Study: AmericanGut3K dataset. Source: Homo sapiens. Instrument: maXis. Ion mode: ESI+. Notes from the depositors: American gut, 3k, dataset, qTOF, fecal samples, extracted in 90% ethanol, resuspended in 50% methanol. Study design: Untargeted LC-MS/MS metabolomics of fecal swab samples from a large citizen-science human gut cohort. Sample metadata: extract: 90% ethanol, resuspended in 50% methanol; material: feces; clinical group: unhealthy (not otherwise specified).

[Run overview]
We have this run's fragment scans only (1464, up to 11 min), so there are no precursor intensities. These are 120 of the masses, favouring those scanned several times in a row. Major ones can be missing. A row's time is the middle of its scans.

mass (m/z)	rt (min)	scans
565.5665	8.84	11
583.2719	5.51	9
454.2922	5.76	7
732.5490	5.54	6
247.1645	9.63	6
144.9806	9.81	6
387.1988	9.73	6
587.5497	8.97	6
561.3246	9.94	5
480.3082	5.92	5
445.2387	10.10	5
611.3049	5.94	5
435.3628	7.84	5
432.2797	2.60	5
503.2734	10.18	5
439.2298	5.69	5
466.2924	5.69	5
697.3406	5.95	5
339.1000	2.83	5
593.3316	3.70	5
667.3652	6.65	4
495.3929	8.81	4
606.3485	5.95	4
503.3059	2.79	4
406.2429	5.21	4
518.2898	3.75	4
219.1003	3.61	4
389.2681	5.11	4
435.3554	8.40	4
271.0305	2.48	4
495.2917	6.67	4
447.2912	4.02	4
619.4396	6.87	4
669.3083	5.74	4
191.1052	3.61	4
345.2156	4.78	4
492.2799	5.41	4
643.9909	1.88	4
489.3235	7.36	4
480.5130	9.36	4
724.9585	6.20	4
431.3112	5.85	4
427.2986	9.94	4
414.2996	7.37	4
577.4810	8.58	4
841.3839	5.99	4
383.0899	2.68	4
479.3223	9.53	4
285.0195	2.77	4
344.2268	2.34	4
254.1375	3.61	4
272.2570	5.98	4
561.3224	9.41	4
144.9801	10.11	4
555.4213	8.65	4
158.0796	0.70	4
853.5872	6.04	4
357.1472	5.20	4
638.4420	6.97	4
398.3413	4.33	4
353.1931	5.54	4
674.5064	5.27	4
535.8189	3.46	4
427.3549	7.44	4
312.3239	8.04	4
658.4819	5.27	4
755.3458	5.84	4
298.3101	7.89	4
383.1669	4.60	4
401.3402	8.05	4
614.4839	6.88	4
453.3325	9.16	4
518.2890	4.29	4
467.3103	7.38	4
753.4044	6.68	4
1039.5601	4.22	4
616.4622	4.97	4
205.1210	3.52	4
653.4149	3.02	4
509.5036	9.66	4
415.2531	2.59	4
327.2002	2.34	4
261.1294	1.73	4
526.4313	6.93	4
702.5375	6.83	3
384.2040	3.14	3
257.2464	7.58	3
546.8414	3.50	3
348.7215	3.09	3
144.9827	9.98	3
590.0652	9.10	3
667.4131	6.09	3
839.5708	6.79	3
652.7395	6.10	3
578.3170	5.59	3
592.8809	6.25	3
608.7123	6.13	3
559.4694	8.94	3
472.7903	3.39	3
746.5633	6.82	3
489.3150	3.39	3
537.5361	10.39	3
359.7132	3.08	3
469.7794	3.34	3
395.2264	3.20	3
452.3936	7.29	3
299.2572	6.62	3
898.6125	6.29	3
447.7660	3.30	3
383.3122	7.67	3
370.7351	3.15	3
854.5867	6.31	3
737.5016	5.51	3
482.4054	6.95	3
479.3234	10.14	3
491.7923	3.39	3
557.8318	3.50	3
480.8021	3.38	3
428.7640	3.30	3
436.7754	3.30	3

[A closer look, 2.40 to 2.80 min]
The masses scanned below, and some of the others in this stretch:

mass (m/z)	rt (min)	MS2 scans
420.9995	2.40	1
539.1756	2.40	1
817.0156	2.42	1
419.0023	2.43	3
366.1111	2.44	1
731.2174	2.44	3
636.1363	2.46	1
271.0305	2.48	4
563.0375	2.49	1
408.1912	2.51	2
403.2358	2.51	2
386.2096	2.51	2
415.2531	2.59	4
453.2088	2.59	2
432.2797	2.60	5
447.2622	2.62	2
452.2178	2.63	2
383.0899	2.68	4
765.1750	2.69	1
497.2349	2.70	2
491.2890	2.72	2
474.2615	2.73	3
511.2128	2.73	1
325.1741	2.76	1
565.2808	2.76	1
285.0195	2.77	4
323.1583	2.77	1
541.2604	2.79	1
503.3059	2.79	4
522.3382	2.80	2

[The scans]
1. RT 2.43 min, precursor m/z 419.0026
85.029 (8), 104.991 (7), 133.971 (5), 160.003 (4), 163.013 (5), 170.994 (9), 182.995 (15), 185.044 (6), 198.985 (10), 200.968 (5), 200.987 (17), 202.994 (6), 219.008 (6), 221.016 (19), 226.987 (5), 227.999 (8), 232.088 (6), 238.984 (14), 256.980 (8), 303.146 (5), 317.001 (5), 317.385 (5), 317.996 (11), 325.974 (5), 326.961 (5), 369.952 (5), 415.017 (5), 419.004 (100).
Best ion formula, uncertain: C12H19Cl3NaO8+. A better scan would help confirm this.

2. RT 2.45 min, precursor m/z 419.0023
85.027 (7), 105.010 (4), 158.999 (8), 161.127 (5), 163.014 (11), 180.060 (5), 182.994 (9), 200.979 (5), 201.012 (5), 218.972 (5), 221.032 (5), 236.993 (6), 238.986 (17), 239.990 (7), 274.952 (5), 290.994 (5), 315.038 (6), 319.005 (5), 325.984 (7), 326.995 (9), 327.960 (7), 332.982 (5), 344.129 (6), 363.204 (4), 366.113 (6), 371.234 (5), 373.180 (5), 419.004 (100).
Best ion formula, uncertain: C12H19Cl3NaO8+. A better scan would help confirm this.

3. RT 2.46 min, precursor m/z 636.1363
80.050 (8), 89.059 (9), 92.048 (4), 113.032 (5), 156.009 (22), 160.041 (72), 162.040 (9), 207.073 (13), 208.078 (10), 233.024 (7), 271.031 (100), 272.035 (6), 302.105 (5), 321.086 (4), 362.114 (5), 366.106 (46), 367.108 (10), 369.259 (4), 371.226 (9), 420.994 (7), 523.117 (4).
Fragments with one fitting formula: 89.059 C4H9O2+, 80.050 C5H6N+.

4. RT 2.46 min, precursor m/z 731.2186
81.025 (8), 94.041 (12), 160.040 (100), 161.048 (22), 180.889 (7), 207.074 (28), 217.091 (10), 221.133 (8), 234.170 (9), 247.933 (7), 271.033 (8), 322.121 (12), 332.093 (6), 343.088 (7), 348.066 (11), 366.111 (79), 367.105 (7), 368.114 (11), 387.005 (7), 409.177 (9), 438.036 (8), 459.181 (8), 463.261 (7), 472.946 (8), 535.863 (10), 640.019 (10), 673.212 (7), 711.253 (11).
Best ion formula, uncertain: C32H39N6O10S2+. Confidence 0.75. Likely class: Peptidomimetics.
Fragment ions:
- 94.041: C6H6O+•
- 160.040: C9H6NO2+
- 161.048: C9H7NO2+•
- 221.133: C17H17+
- 673.212: C30H37N6O8S2+

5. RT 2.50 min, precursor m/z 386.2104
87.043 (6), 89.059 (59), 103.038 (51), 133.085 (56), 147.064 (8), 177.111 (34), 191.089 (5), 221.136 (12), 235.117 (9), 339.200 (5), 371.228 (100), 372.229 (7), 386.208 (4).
Reads as magnesium adduct ion (MgC13H34N2O9+). A better scan would help confirm this. Confidence 0.73.

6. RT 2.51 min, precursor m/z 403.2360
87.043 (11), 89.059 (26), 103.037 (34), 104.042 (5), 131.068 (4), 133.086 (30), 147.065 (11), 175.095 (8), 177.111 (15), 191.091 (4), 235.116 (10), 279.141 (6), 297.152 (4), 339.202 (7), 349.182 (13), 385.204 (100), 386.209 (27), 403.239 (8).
Reads as magnesium adduct ion (MgC14H36N4O6Na+). Confidence 0.73.

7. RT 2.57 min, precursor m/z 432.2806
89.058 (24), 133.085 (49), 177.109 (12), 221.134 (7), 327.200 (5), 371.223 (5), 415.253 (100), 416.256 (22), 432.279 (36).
The ion is C18H42NO10+. Another ion of the same compound would help confirm this.

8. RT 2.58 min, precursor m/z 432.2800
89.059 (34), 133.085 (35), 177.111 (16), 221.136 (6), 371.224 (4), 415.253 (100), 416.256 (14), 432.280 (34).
Tentatively Nonaethylene glycol, OCCOCCOCCOCCOCCOCCOCCOCCOCCO (C18H38O10, [M+NH4]+). Another ion of the same compound would help confirm this. Confidence 0.57.
Fragment ions:
- 89.059: C4H9O2+
- 415.253: C18H39O10+
- 432.280: C18H42NO10+ (precursor)

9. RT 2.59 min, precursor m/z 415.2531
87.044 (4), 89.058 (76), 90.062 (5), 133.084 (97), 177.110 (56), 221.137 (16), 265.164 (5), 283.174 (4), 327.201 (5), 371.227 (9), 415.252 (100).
Comes out with scan 8, and the two masses fit one molecule, C18H38O10, as [M+NH4]+ there and [M+H]+ here. That would make the ion C18H39O10+.

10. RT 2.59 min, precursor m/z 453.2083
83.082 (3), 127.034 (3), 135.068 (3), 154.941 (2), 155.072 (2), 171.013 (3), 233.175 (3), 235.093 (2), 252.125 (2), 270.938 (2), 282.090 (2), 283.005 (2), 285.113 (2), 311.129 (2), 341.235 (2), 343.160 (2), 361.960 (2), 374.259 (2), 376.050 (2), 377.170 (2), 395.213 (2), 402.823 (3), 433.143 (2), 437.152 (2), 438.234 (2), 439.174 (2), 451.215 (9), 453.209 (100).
Elutes with scan 8, and together they fit one molecule, C18H38O10, as [M+NH4]+ there and [M+K]+ here. From this scan alone: Best ion formula, uncertain: C24H31F2O6+. A better scan would help confirm this.

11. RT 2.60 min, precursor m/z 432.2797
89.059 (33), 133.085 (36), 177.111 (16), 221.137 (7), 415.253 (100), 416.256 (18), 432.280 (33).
Likely Nonaethylene glycol, OCCOCCOCCOCCOCCOCCOCCOCCOCCO (C18H38O10, [M+NH4]+). Confidence 0.87. Likely class: Organooxygen compounds.
Fragment ions:
- 89.059: C4H9O2+
- 133.085: C6H13O3+
- 221.137: C10H21O5+
- 415.253: C18H39O10+
- 432.280: C18H42NO10+ (precursor)
Candidates for C18H38O10 [M+NH4]+, with the chance of each:
- Nonaethylene glycol, OCCOCCOCCOCCOCCOCCOCCOCCOCCO 0.87
- not listed 0.13

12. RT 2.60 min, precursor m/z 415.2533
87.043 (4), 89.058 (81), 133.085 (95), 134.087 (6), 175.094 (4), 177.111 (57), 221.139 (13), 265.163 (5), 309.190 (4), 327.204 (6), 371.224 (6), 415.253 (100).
Comes out with scan 11, and together they fit one molecule, C18H38O10, as [M+NH4]+ there and [M+H]+ here. So this ion is probably C18H39O10+.

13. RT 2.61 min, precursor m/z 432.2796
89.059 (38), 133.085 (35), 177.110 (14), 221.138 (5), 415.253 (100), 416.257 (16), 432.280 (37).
Likely Nonaethylene glycol, OCCOCCOCCOCCOCCOCCOCCOCCOCCO (C18H38O10, [M+NH4]+). Confidence 0.87. Likely class: Organooxygen compounds.
Fragment ions:
- 89.059: C4H9O2+
- 133.085: C6H13O3+
- 221.138: C10H21O5+
- 415.253: C18H39O10+
- 432.280: C18H42NO10+ (precursor)
Candidates for C18H38O10 [M+NH4]+, with the chance of each:
- Nonaethylene glycol, OCCOCCOCCOCCOCCOCCOCCOCCOCCO 0.87
- not listed 0.13

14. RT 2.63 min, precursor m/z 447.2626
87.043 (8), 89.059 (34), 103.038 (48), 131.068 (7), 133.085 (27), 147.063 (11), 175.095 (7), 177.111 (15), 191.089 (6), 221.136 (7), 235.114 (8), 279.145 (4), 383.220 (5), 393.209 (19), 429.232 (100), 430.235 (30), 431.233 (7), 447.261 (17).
Fragments with one fitting formula: 89.059 C4H9O2+, 87.043 C4H7O2+.

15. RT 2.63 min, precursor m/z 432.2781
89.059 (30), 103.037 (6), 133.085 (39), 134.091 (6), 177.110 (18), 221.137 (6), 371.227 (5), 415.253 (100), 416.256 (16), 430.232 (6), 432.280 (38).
Tentatively Nonaethylene glycol, OCCOCCOCCOCCOCCOCCOCCOCCOCCO (C18H38O10, [M+NH4]+). Another ion of the same compound would help confirm this. Confidence 0.50.
Fragment ions:
- 89.059: C4H9O2+
- 221.137: C10H21O5+
- 371.227: C16H35O9+
- 415.253: C18H39O10+
- 432.280: C18H42NO10+ (precursor)

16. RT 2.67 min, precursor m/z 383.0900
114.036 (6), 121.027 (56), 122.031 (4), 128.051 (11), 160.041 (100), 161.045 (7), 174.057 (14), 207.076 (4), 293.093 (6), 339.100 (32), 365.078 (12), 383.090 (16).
Likely formula C16H18N2O7S ([M+H]+, ion C16H19N2O7S+).

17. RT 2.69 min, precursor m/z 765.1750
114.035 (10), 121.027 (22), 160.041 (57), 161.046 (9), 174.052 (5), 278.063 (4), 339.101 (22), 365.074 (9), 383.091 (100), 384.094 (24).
Appears at about the same time as scan 16, and together they fit one molecule, C16H18N2O7S, as [M+H]+ there and [2M+H]+ here. The ion is then C32H37N4O14S2+.

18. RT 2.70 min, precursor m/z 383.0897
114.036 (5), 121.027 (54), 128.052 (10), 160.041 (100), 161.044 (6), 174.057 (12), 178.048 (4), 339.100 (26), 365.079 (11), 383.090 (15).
Likely formula C16H18N2O7S ([M+H]+, ion C16H19N2O7S+). Confidence 0.97. Likely class: Carboxylic acids and derivatives.
Fragment ions:
- 114.036: C5H8NS+
- 121.027: C7H5O2+
- 128.052: C6H10NS+
- 174.057: C7H12NO2S+
- 339.100: C15H19N2O5S+
- 365.079: C16H17N2O6S+
- 383.090: C16H19N2O7S+ (precursor)
Candidates for C16H18N2O7S [M+H]+, with the chance of each:
- CC1(C)SC(C(NC(=O)C(=O)c2ccc(O)cc2)C(=O)O)NC1C(=O)O (in silico) 0.22
- not listed 0.78

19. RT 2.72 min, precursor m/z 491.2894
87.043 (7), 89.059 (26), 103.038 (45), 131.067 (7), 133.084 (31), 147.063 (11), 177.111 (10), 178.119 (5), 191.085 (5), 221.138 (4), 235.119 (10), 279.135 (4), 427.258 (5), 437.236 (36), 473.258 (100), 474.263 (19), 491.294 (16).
Best ion formula, uncertain: C28H44O5P+. The call may need more than this one scan.

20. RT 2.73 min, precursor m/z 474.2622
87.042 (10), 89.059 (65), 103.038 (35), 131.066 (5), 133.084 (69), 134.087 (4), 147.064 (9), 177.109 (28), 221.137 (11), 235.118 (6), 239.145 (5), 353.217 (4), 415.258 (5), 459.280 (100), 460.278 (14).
Fragments with one fitting formula: 103.038 C4H7O3+, 89.059 C4H9O2+.

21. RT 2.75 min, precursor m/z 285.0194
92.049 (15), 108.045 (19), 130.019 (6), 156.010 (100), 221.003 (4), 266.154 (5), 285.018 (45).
Likely Sulfachloropyridazine, Nc1ccc(S(=O)(=O)Nc2ccc(Cl)nn2)cc1 (C10H9ClN4O2S, [M+H]+). Confidence 0.88. Likely class: Benzene and substituted derivatives.
Fragment ions:
- 92.049: C6H6N+
- 108.045: C6H6NO+
- 156.010: C4H4N4OS+•
- 285.018: C10H10ClN4O2S+ (precursor)
Candidates for C10H9ClN4O2S [M+H]+, with the chance of each:
- Sulfachloropyridazine, Nc1ccc(S(=O)(=O)Nc2ccc(Cl)nn2)cc1 0.88
- Sulfaclozine, Nc1ccc(S(=O)(=O)Nc2cncc(Cl)n2)cc1 0.04
- not listed 0.08

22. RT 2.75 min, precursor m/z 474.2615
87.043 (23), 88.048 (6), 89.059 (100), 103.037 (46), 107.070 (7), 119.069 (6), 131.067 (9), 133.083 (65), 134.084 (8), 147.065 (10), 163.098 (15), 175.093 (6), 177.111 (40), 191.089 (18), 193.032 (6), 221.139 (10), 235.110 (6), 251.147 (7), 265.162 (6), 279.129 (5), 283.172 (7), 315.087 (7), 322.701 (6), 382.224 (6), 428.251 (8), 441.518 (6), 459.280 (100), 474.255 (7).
Fragments with one fitting formula: 107.070 C4H11O3+, 89.059 C4H9O2+, 87.043 C4H7O2+.

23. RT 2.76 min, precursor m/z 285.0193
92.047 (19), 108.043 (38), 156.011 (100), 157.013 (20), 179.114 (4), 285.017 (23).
Likely Sulfachloropyridazine, Nc1ccc(S(=O)(=O)Nc2ccc(Cl)nn2)cc1 (C10H9ClN4O2S, [M+H]+). Confidence 0.89. Likely class: Benzene and substituted derivatives.
Fragment ions:
- 108.043: C4H4N4+•
- 156.011: C6H6NO2S+
- 285.017: C10H10ClN4O2S+ (precursor)
Candidates for C10H9ClN4O2S [M+H]+, with the chance of each:
- Sulfachloropyridazine, Nc1ccc(S(=O)(=O)Nc2ccc(Cl)nn2)cc1 0.89
- Sulfaclozine, Nc1ccc(S(=O)(=O)Nc2cncc(Cl)n2)cc1 0.04
- not listed 0.07

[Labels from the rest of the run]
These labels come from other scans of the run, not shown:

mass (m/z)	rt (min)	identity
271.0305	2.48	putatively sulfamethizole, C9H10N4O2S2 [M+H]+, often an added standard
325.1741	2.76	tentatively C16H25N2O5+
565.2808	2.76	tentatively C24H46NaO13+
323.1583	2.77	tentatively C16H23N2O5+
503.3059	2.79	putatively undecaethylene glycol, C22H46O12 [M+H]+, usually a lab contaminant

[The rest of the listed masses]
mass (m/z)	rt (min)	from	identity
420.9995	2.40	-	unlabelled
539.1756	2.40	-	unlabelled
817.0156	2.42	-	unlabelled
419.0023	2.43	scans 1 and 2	tentatively C12H19Cl3NaO8+
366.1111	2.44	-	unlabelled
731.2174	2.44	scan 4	tentatively C32H39N6O10S2+
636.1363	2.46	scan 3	unlabelled
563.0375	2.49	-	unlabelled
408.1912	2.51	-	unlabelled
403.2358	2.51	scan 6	probably a magnesium adduct ion
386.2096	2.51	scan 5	probably a magnesium adduct ion
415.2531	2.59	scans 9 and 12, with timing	probably [M+H]+ of the molecule that gives 432.2797 (likely Nonaethylene glycol), usually a lab contaminant
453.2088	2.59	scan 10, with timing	tentatively C24H31F2O6+, though it may just be [M+K]+ of the molecule that gives 432.2797 (likely Nonaethylene glycol), usually a lab contaminant
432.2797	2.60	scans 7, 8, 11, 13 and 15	likely Nonaethylene glycol, C18H38O10 [M+NH4]+, usually a lab contaminant
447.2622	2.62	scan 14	unlabelled
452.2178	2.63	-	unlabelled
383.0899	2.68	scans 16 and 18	probably C16H18N2O7S [M+H]+
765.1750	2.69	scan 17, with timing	probably [2M+H]+ of the molecule that gives 383.0899 (C16H18N2O7S)
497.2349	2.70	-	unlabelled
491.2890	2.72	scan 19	tentatively C28H44O5P+
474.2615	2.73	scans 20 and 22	unlabelled
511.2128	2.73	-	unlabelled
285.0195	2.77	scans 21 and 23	likely Sulfachloropyridazine, C10H9ClN4O2S [M+H]+, often an added standard
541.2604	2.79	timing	probably [M+K]+ of the molecule that gives 503.3059 (putatively undecaethylene glycol), usually a lab contaminant
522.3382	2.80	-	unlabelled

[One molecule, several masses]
- At 2.60 min, 2 masses probably come from one molecule, likely Nonaethylene glycol (C18H38O10), usually a lab contaminant: 432.2797 [M+NH4]+ and 415.2531 [M+H]+.
- At 2.68 min, 2 masses probably come from one molecule, C16H18N2O7S: 383.0899 [M+H]+ and 765.1750 [2M+H]+.
- At 2.79 min, 2 masses probably come from one molecule, putatively undecaethylene glycol (C22H46O12), usually a lab contaminant: 503.3059 [M+H]+ and 541.2604 [M+K]+.